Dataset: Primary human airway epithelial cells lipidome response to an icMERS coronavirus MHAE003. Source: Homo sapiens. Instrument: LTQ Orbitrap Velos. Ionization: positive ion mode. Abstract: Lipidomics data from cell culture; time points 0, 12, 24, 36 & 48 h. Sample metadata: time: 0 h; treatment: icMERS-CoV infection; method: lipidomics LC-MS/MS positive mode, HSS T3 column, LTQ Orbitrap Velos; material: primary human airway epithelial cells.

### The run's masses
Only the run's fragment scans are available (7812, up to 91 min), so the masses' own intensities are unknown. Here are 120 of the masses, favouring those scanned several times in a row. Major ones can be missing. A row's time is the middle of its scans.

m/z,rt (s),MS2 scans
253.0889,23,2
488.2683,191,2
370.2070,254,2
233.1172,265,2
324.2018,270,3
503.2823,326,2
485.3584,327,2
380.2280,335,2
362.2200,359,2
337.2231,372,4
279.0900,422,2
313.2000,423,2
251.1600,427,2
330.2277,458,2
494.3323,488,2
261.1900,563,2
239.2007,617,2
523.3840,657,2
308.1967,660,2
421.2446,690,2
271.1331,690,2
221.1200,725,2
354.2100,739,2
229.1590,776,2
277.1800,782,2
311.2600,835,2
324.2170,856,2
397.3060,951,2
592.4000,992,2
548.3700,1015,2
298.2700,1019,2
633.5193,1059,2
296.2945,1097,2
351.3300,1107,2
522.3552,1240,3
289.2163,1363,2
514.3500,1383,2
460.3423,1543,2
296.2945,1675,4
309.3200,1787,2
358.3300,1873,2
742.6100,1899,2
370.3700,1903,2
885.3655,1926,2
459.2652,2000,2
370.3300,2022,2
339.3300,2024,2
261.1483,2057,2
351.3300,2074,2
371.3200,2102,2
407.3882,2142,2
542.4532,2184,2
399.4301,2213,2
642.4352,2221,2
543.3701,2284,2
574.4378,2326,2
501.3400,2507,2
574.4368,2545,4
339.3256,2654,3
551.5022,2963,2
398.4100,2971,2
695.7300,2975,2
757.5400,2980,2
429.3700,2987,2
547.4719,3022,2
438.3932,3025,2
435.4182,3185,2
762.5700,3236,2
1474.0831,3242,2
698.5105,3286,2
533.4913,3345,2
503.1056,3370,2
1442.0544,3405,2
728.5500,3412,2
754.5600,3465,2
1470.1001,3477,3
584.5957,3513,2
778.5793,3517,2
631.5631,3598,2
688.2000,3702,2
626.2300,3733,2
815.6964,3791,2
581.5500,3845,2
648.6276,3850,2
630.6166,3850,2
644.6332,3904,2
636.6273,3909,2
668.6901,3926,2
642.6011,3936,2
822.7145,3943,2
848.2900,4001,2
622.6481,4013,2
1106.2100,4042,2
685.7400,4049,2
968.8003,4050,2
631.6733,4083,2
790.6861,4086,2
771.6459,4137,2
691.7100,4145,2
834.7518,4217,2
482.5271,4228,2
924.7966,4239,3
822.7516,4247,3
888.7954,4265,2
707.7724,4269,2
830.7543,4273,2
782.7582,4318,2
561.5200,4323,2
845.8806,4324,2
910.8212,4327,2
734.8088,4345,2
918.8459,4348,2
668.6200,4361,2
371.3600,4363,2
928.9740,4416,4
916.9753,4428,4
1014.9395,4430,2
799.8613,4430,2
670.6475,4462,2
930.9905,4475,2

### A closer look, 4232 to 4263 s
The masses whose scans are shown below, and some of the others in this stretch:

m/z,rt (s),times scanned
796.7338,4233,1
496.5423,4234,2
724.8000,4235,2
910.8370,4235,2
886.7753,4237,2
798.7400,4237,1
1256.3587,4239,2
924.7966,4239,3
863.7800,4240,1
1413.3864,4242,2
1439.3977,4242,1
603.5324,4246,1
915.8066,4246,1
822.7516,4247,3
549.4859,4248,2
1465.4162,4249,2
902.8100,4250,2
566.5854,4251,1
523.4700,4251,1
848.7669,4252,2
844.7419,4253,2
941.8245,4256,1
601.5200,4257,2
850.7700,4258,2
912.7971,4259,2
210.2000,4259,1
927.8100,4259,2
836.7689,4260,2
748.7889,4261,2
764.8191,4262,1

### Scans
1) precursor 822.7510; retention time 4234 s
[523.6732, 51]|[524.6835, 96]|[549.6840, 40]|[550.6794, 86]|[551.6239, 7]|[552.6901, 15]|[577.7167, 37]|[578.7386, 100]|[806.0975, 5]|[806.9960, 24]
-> The ion is C51H100NO6+. A better scan would help confirm this.

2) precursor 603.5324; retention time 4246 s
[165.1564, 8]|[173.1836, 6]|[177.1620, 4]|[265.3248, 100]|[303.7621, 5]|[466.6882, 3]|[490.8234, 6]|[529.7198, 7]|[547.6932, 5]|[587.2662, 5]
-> Best ion formula, uncertain: C39H71O4+. A better scan would help confirm this.

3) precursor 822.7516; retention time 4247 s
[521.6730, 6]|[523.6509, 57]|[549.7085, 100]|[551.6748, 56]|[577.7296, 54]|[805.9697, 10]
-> Best ion formula, uncertain: C51H100NO6+.

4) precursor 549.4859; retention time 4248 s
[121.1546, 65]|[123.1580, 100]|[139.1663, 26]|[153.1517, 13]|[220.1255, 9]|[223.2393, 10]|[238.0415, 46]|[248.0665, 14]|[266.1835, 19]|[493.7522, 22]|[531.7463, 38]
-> The ion is C35H65O4+. A better scan would help confirm this.

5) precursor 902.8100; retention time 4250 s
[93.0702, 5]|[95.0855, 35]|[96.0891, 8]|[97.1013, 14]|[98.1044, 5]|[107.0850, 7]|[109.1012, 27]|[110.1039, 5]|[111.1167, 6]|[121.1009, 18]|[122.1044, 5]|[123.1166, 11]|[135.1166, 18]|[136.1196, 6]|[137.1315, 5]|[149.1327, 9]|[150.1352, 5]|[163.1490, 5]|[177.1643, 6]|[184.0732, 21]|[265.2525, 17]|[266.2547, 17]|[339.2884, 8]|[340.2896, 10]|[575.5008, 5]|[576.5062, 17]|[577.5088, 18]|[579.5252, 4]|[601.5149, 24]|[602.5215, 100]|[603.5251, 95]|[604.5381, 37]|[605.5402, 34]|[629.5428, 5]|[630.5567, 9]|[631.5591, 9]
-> Best ion formula, uncertain: C57H108NO6+. Class: Glycerolipids. A better scan would help confirm this.
Assigned peaks: 93.0702: C7H9+ | 95.0855: C7H11+ | 97.1013: C7H13+ | 107.0850: C8H11+ | 109.1012: C8H13+ | 111.1167: C8H15+ | 121.1009: C9H13+ | 123.1166: C9H15+ | 135.1166: C10H15+ | 137.1315: C10H17+ | 149.1327: C11H17+ | 163.1490: C12H19+ | 177.1643: C13H21+ | 265.2525: C18H33O+ | 339.2884: C21H39O3+ | 575.5008: C37H67O4+ | 577.5088: C36H67NO4+• | 601.5149: C39H69O4+ | 603.5251: C38H69NO4+• | 604.5381: C39H72O4+• | 605.5402: C38H71NO4+•

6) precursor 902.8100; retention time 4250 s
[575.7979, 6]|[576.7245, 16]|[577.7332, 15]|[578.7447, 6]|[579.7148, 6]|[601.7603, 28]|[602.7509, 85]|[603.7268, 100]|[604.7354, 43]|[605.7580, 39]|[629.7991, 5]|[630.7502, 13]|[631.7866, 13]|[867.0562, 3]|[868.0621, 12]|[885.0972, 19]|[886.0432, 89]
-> Best ion formula, uncertain: C57H108NO6+. A better scan would help confirm this.

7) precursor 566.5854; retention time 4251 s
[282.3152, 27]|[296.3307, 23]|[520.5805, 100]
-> C37H76NO2+; most likely C37H75NO2 as [M+H]+. No structure assigned. Class: Carboxylic acids and derivatives.
Assigned peaks: 282.3152: C19H40N+ | 296.3307: C20H42N+ | 520.5805: C36H74N+
Candidates for C37H75NO2 [M+H]+, with the chance of each: CCCCCCCCCCCCCCCCCCNC(CCCCCCCCCCCCCCCCC)C(=O)O (in silico) 0.09 | CCCCCCCCCCCCCCCCCCC(NCCCCCCCCCCCCCCCCC)C(=O)O (in silico) 0.06 | CCCCCCCCCCCCCCCCCCCC(NCCCCCCCCCCCCCCCC)C(=O)O (in silico) 0.03 | none of these 0.82

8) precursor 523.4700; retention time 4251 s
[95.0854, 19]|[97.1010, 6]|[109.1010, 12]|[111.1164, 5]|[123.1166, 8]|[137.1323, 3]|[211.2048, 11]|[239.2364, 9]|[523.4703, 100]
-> Best ion formula, uncertain: C33H63O4+.
Assigned peaks: 95.0854: C7H11+ | 97.1010: C7H13+ | 109.1010: C8H13+ | 111.1164: C8H15+ | 123.1166: C9H15+ | 137.1323: C10H17+ | 211.2048: C14H27O+ | 239.2364: C16H31O+ | 523.4703: C33H63O4+ precursor

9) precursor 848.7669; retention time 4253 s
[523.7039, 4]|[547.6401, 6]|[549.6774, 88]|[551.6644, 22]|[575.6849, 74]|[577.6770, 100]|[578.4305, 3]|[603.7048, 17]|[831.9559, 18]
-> Best ion formula, uncertain: C53H102NO6+.

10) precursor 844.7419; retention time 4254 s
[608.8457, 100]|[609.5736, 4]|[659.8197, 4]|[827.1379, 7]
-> Best ion formula, uncertain: C53H98NO6+. A better scan would help confirm this. Some main peaks are unassigned, so the spectrum may be mixed.

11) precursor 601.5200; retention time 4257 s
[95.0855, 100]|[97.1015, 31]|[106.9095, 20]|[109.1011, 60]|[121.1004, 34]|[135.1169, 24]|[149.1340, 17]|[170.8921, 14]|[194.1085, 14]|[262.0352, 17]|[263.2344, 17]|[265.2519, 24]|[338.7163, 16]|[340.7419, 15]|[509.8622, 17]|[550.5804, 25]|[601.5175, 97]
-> Best ion formula, uncertain: C39H69O4+.
Assigned peaks: 95.0855: C7H11+ | 97.1015: C7H13+ | 109.1011: C8H13+ | 121.1004: C9H13+ | 135.1169: C10H15+ | 194.1085: C15H14+• | 265.2519: C18H33O+ | 601.5175: C39H69O4+ precursor

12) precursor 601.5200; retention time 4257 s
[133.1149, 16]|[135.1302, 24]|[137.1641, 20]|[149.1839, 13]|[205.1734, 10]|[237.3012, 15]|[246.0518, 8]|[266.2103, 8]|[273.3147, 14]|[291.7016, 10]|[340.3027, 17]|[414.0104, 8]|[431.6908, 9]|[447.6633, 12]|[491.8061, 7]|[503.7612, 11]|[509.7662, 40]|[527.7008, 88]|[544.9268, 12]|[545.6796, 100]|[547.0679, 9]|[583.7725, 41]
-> Best ion formula, uncertain: C39H69O4+. A better scan would help confirm this.

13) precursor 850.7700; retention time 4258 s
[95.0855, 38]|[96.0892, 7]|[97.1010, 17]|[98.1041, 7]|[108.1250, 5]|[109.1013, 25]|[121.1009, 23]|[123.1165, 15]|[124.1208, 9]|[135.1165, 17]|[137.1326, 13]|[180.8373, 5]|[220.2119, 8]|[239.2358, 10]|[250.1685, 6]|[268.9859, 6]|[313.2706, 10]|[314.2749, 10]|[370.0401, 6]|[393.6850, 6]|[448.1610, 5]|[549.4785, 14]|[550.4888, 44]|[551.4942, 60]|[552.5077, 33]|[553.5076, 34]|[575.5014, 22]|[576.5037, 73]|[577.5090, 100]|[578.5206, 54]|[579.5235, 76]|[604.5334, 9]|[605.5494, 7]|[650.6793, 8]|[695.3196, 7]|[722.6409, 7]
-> Best ion formula, uncertain: C53H102NO6+. What was isolated is the M+2 isotope of that ion.

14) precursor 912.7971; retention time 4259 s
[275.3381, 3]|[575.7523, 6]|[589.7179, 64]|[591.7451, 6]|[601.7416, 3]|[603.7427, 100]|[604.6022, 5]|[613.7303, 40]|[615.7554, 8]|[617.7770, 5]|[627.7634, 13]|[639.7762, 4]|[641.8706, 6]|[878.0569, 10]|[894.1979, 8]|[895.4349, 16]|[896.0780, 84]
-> Best ion formula, uncertain: C58H106NO6+.

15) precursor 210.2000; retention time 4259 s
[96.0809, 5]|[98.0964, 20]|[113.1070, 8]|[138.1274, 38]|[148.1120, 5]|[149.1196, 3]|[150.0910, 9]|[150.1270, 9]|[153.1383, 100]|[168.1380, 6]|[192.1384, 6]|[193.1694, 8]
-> No annotation.

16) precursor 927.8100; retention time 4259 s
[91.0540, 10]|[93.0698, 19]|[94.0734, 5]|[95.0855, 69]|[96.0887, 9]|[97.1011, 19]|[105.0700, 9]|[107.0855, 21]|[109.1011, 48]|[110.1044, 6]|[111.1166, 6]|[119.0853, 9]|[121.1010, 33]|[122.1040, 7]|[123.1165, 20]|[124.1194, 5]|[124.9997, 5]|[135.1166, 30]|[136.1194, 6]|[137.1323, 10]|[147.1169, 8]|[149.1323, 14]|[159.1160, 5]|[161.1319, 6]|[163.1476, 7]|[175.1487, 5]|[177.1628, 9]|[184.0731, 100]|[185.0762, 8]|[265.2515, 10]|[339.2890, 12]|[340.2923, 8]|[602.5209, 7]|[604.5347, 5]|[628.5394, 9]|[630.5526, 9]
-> Fragments with one fitting formula: 163.1476 C12H19+, 161.1319 C12H17+, 149.1323 C11H17+, 147.1169 C11H15+, 137.1323 C10H17+, 135.1166 C10H15+, 123.1165 C9H15+, 121.1010 C9H13+, 119.0853 C9H11+, 111.1166 C8H15+, 109.1011 C8H13+, 107.0855 C8H11+, 105.0700 C8H9+, 97.1011 C7H13+, 95.0855 C7H11+, 93.0698 C7H9+, 91.0540 C7H7+.

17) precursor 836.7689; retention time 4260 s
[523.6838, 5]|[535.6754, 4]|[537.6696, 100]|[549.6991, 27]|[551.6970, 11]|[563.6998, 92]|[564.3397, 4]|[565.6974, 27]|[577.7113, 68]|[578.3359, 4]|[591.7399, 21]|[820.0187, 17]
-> The ion is C52H102NO6+. A better scan would help confirm this.

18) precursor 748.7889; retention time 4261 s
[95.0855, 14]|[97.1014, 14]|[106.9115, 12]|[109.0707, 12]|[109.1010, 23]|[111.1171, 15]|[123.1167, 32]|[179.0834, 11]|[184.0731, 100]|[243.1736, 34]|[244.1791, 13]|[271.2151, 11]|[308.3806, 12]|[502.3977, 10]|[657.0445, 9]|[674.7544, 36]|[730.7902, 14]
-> Fragments with one fitting formula: 123.1167 C9H15+, 111.1171 C8H15+, 109.1010 C8H13+, 97.1014 C7H13+, 95.0855 C7H11+.

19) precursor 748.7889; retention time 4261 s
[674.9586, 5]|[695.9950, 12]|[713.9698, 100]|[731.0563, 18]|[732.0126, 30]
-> Best ion formula, uncertain: C50H102NO2+. A better scan would help confirm this. Some main peaks are unassigned, so the spectrum may be mixed.

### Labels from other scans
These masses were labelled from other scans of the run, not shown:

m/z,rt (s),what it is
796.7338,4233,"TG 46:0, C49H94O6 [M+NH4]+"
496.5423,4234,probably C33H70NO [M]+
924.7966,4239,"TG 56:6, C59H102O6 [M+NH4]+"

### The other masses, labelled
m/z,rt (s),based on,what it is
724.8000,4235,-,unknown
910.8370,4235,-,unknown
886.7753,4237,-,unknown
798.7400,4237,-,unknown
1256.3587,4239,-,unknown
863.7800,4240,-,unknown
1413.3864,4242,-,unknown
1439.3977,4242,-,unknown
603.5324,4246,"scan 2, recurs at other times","tentatively C39H71O4+ (perhaps background, or a peak's tail)"
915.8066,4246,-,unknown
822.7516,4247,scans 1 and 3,probably C51H100NO6+
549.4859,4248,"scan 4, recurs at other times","probably C35H65O4+ (perhaps background, or a peak's tail)"
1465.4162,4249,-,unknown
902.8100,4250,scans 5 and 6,tentatively C57H108NO6+
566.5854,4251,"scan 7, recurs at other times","probably C37H75NO2 [M+H]+ (perhaps background, or a peak's tail)"
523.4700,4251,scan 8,tentatively C33H63O4+
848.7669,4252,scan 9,tentatively C53H102NO6+
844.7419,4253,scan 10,tentatively C53H98NO6+ (the spectrum may be mixed)
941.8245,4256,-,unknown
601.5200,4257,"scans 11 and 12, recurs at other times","tentatively C39H69O4+ (perhaps background, or a peak's tail)"
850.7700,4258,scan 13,perhaps an isotope peak of C53H102NO6+
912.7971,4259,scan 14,tentatively C58H106NO6+
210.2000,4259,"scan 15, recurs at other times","unknown (perhaps background, or a peak's tail)"
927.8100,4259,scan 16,unknown
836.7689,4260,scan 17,probably C52H102NO6+
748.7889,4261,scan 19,tentatively C50H102NO2+ (the spectrum may be mixed)
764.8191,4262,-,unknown